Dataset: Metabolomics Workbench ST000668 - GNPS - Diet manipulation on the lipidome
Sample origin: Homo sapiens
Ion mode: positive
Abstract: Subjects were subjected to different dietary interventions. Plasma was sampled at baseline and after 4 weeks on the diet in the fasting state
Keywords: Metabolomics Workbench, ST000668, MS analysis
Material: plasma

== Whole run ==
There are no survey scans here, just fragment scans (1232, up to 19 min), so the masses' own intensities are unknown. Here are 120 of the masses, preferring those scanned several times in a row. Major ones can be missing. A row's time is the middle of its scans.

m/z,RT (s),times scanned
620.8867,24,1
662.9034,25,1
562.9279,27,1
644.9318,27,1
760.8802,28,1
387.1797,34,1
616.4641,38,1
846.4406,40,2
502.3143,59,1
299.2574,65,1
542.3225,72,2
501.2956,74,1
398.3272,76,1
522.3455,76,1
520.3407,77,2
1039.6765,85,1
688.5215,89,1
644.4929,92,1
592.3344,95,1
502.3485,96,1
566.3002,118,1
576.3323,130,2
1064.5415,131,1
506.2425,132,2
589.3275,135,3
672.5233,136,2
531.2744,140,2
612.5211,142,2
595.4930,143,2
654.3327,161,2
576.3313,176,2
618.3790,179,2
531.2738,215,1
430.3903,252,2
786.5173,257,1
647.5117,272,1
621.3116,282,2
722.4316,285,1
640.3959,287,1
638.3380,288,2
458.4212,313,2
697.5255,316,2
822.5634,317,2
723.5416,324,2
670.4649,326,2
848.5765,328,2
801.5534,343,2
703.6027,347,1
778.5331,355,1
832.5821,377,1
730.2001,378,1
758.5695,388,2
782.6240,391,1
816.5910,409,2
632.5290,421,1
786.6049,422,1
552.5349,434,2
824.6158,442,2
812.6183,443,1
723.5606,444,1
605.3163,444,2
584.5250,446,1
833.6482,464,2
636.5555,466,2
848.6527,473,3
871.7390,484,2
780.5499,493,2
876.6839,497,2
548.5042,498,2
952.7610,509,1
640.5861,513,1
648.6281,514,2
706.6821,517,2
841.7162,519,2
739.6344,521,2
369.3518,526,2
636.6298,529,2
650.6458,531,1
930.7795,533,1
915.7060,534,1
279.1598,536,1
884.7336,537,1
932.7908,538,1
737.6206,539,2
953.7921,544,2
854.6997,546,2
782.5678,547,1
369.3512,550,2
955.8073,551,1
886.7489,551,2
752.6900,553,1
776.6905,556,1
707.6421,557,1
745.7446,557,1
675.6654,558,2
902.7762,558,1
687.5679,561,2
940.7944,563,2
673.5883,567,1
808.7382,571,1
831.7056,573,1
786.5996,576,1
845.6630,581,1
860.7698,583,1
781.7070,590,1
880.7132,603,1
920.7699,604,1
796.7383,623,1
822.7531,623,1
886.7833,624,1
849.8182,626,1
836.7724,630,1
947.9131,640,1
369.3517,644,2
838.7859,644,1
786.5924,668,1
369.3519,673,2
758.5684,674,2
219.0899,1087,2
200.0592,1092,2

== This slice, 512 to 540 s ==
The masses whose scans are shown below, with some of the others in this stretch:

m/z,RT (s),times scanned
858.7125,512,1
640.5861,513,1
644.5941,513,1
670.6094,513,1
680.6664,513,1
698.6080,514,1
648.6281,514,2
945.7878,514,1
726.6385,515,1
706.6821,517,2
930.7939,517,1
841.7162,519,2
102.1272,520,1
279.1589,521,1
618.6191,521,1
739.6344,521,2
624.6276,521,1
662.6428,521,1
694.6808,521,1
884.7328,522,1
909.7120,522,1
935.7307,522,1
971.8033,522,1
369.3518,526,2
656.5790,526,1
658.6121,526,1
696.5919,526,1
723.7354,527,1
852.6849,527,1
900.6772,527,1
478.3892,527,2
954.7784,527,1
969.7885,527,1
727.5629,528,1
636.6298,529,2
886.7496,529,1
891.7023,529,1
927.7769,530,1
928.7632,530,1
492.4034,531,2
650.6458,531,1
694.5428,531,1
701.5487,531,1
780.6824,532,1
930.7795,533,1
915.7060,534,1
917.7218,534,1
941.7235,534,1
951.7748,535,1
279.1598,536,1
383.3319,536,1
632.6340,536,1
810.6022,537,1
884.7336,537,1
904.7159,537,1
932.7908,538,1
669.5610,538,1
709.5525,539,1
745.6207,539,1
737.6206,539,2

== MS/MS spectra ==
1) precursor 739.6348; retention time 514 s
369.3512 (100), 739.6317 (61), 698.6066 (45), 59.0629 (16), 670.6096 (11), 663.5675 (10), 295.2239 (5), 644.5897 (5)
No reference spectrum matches. Formula candidates: C47H83N2O4+, score 0.15.

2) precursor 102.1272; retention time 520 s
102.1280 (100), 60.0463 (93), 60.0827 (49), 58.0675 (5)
Best ion formula, uncertain: C6H16N+. Much of the strong signal is not assigned to this ion.

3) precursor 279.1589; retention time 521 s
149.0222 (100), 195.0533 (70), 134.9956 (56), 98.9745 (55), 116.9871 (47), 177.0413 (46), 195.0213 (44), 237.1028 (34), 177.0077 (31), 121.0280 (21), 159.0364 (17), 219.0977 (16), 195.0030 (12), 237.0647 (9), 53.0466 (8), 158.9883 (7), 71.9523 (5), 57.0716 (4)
Likely formula C16H22O4 ([M+H]+, ion C16H23O4+). Much of the strong signal is not assigned to this ion.

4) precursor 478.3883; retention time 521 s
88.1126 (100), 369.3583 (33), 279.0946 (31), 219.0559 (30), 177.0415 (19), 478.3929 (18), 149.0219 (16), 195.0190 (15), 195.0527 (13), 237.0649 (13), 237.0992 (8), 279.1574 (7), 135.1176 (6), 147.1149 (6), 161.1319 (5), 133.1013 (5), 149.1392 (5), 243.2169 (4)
Best ion formula, uncertain: C29H52NO4+. A better scan would help confirm this.
Fragment ions: 88.1126: C5H14N+; 133.1013: C10H13+; 135.1176: C10H15+; 149.0219: C8H5O3+; 161.1319: C12H17+; 279.1574: C16H23O4+ (C13H29N lost); 478.3929: C29H52NO4+ precursor

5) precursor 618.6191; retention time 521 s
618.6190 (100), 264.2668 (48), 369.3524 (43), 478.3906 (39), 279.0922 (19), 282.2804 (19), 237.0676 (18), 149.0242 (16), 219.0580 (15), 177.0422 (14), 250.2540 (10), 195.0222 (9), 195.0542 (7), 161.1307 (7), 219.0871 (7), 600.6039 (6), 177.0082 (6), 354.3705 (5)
Best ion formula, uncertain: C41H80NO2+.

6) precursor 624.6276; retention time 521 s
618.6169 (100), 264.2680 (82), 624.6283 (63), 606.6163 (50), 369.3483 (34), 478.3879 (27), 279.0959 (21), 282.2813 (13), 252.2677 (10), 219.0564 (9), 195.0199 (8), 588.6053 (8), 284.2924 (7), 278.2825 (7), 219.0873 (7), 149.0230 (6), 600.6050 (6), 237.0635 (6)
Ion formula C40H82NO3+; adduct and structure open.

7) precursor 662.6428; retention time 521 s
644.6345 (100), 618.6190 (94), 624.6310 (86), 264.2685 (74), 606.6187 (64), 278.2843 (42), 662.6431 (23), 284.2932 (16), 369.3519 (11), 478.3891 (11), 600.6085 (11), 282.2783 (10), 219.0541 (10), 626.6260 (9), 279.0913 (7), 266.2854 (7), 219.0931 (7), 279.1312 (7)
Lipid: Cer 43:2;O2 (C43H83NO3, [M+H]+).
Fragment ions: 264.2685: C18H34N+; 266.2854: C18H36N+; 278.2843: C19H36N+; 282.2783: C18H36NO+; 284.2932: C18H38NO+; 600.6085: C41H78NO+ (C2H6O2 lost); 606.6187: C40H80NO2+ (C3H4O lost); 618.6190: C41H80NO2+ (C2H4O lost); 624.6310: C40H82NO3+ (C3H2 lost); 626.6260: C43H80NO+ (2 H2O lost); 644.6345: C43H82NO2+ (H2O lost); 662.6431: C43H84NO3+ precursor

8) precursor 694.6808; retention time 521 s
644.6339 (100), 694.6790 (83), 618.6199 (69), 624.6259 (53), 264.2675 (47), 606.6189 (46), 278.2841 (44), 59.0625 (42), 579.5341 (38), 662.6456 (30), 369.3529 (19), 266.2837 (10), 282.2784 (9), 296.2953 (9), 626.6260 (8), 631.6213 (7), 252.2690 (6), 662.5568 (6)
Likely inorganic or metal-containing ion. A better scan would help confirm this.

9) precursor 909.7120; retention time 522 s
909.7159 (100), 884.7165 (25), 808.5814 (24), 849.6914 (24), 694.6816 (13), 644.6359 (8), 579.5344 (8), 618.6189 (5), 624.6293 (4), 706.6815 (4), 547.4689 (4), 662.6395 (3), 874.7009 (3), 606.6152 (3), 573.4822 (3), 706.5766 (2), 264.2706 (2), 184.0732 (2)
Best ion formula, uncertain: C55H98NaO8+. Another ion of the same compound would help confirm this.

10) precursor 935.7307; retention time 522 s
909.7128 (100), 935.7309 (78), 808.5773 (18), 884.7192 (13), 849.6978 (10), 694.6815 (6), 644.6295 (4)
Best ion formula, uncertain: C57H100NaO8+.

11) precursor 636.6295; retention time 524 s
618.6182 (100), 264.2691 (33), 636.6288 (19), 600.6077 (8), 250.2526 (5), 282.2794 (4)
[M+H]+ of Cer 18:1;O2/23:0, C41H81NO3 (rule-based lipid annotation).
Fragment ions: 250.2526: C17H32N+; 264.2691: C18H34N+; 282.2794: C18H36NO+; 600.6077: C41H78NO+ (2 H2O lost); 618.6182: C41H80NO2+ (H2O lost); 636.6288: C41H82NO3+ precursor

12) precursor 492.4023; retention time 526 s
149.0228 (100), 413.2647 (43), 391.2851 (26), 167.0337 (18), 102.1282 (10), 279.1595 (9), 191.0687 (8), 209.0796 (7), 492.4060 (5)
Best ion formula, uncertain: C30H54NO4+. A better scan would help confirm this.
Fragment ions: 149.0228: C8H5O3+; 167.0337: C8H7O4+; 191.0687: C11H11O3+; 209.0796: C11H13O4+; 279.1595: C16H23O4+; 391.2851: C24H39O4+ (C6H15N lost); 492.4060: C30H54NO4+ precursor

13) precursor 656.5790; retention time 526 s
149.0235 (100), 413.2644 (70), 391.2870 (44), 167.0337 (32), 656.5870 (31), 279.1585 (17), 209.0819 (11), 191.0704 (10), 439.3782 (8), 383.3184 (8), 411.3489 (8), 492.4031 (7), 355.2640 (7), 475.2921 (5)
Best ion formula, uncertain: C39H78NO6+.
Fragment ions: 149.0235: C8H5O3+; 167.0337: C8H7O4+; 191.0704: C11H11O3+; 209.0819: C11H13O4+; 279.1585: C16H23O4+; 355.2640: C24H35O2+; 411.3489: C25H47O4+; 439.3782: C27H51O4+; 656.5870: C39H78NO6+ precursor

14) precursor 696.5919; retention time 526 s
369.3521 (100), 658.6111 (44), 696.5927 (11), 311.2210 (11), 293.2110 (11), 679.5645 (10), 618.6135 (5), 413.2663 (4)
Likely formula C45H74O4 ([M+NH4]+, ion C45H78NO4+). Class: Steroids and steroid derivatives.
Fragment ions: 293.2110: C18H29O3+; 311.2210: C18H31O4+; 369.3521: C27H45+; 413.2663: C26H37O4+; 679.5645: C45H75O4+ (NH3 lost); 696.5927: C45H78NO4+ precursor

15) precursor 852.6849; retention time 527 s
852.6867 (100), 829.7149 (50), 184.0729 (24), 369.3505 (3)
Best ion formula, uncertain: C50H95NO7P+. A better scan would help confirm this.

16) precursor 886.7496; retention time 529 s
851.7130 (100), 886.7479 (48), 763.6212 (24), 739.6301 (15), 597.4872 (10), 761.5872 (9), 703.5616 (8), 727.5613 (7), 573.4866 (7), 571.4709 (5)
Best ion formula, uncertain: C55H100NO7+.
Fragment ions: 571.4709: C37H63O4+; 573.4866: C37H65O4+; 597.4872: C39H65O4+; 851.7130: C55H95O6+ (H2O + NH3 lost); 886.7479: C55H100NO7+ precursor

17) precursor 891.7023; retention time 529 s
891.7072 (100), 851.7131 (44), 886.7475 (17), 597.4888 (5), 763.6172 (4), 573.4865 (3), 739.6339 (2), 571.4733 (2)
Best ion formula, uncertain: C55H96NaO7+.

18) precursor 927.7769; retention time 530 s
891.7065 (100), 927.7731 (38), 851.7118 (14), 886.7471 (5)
Ion formula C57H103N2O7+; adduct and structure open. Another ion of the same compound would help confirm this. Much of the strong signal is not assigned to this ion.

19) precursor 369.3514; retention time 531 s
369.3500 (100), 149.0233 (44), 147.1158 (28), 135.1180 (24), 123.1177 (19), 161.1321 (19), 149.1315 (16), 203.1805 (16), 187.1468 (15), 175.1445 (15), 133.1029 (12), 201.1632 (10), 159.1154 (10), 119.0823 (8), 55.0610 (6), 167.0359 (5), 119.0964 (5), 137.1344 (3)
Ion formula C27H45+; adduct and structure open. Class: Steroids and steroid derivatives.
Fragment ions: 123.1177: C9H15+; 147.1158: C11H15+; 149.1315: C11H17+; 159.1154: C12H15+; 161.1321: C12H17+; 187.1468: C14H19+ (C13H26 lost); 201.1632: C15H21+ (C12H24 lost); 203.1805: C15H23+ (C12H22 lost); 369.3500: C27H45+ precursor

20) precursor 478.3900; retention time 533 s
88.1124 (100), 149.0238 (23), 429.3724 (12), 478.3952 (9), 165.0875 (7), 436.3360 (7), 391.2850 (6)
Best ion formula, uncertain: C29H52NO4+. A better scan would help confirm this.
Fragment ions: 88.1124: C5H14N+; 149.0238: C8H5O3+; 391.2850: C24H39O4+ (C5H13N lost)

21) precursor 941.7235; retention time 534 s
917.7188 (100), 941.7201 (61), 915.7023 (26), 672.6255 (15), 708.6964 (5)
Best ion formula, uncertain: C59H98NaO7+. Another ion of the same compound would help confirm this.

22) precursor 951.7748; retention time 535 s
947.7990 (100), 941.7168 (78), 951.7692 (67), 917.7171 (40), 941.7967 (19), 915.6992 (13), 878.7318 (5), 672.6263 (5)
Best ion formula, uncertain: C59H103N2O7+. Another ion of the same compound would help confirm this. Much of the strong signal is not assigned to this ion.

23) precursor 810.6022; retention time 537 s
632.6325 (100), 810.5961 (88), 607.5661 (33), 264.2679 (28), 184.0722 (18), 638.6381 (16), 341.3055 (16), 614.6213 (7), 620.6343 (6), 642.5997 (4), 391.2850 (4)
Best ion formula, uncertain: C46H85NO8P+. Class: Glycerophospholipids.
Fragment ions: 184.0722: C5H15NO4P+; 264.2679: C18H34N+; 341.3055: C21H41O3+; 391.2850: C24H39O4+; 607.5661: C39H75O4+; 614.6213: C42H80NO+ (C4H5O7P lost); 620.6343: C41H82NO2+ (C5H3O6P lost); 632.6325: C42H82NO2+ (C4H3O6P lost); 642.5997: C39H80NO5+ (C7H5O3P lost); 810.5961: C46H85NO8P+ precursor

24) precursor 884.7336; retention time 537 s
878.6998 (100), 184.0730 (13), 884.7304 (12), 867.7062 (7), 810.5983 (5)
Ion formula C55H98NO7+; adduct and structure open. A better scan would help confirm this. Much of the strong signal is not assigned to this ion.

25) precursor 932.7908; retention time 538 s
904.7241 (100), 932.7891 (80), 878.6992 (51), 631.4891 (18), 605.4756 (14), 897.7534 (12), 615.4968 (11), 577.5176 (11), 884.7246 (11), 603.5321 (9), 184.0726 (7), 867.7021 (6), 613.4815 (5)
Ion formula C57H106NO8+; adduct and structure open. A better scan would help confirm this. Much of the strong signal is not assigned to this ion.

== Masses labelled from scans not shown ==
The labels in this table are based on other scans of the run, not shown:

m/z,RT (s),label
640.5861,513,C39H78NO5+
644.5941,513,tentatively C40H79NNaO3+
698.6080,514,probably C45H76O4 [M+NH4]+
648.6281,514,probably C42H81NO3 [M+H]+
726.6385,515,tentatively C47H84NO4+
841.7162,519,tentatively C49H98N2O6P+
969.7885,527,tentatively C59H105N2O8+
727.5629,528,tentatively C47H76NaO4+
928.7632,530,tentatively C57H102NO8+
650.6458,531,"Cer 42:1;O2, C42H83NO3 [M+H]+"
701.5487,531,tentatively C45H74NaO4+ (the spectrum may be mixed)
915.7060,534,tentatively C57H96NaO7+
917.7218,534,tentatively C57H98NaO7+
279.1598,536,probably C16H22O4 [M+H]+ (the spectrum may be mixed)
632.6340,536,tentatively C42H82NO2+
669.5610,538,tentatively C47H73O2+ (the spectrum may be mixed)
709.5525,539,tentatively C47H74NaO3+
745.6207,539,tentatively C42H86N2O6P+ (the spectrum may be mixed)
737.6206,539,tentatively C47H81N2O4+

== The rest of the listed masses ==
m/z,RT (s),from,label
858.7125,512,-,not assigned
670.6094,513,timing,probably [M+Na]+ of the molecule that gives 648.6281 (C42H81NO3)
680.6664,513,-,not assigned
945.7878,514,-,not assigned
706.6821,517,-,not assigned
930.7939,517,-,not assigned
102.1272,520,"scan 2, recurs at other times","tentatively C6H16N+ (the spectrum may be mixed) (perhaps background, or a peak's tail)"
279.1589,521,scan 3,probably C16H22O4 [M+H]+ (the spectrum may be mixed)
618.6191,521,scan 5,tentatively C41H80NO2+
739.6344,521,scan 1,not assigned
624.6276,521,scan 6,probably C40H82NO3+
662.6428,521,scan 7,"Cer 43:2;O2, C43H83NO3 [M+H]+"
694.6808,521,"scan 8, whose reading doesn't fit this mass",not assigned
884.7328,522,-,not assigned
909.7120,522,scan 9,tentatively C55H98NaO8+
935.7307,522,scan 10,tentatively C57H100NaO8+
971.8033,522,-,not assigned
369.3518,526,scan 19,C27H45+
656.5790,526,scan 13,tentatively C39H78NO6+
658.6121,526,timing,probably [M+Na]+ of the molecule that gives 636.6298 (Cer 18:1;O2/23:0)
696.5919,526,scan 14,probably C45H74O4 [M+NH4]+
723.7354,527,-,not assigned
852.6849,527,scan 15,tentatively C50H95NO7P+
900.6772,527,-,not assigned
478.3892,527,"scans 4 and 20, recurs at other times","tentatively C29H52NO4+ (perhaps background, or a peak's tail)"
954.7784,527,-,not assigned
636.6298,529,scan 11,"Cer 18:1;O2/23:0, C41H81NO3 [M+H]+"
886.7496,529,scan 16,tentatively C55H100NO7+
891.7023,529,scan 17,tentatively C55H96NaO7+
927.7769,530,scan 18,probably C57H103N2O7+ (the spectrum may be mixed)
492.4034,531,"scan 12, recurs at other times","tentatively C30H54NO4+ (perhaps background, or a peak's tail)"
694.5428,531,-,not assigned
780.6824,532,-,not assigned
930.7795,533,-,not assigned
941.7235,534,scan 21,tentatively C59H98NaO7+
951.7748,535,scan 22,tentatively C59H103N2O7+ (the spectrum may be mixed)
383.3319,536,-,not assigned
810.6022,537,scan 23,tentatively C46H85NO8P+
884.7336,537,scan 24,probably C55H98NO7+ (the spectrum may be mixed)
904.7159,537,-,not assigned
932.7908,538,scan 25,probably C57H106NO8+ (the spectrum may be mixed)

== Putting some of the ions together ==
- At 514 s, 2 masses probably come from one molecule, C42H81NO3: 648.6281 [M+H]+ and 670.6094 [M+Na]+.
- At 529 s, 2 masses probably come from one molecule, Cer 18:1;O2/23:0 (C41H81NO3): 636.6298 [M+H]+ and 658.6121 [M+Na]+.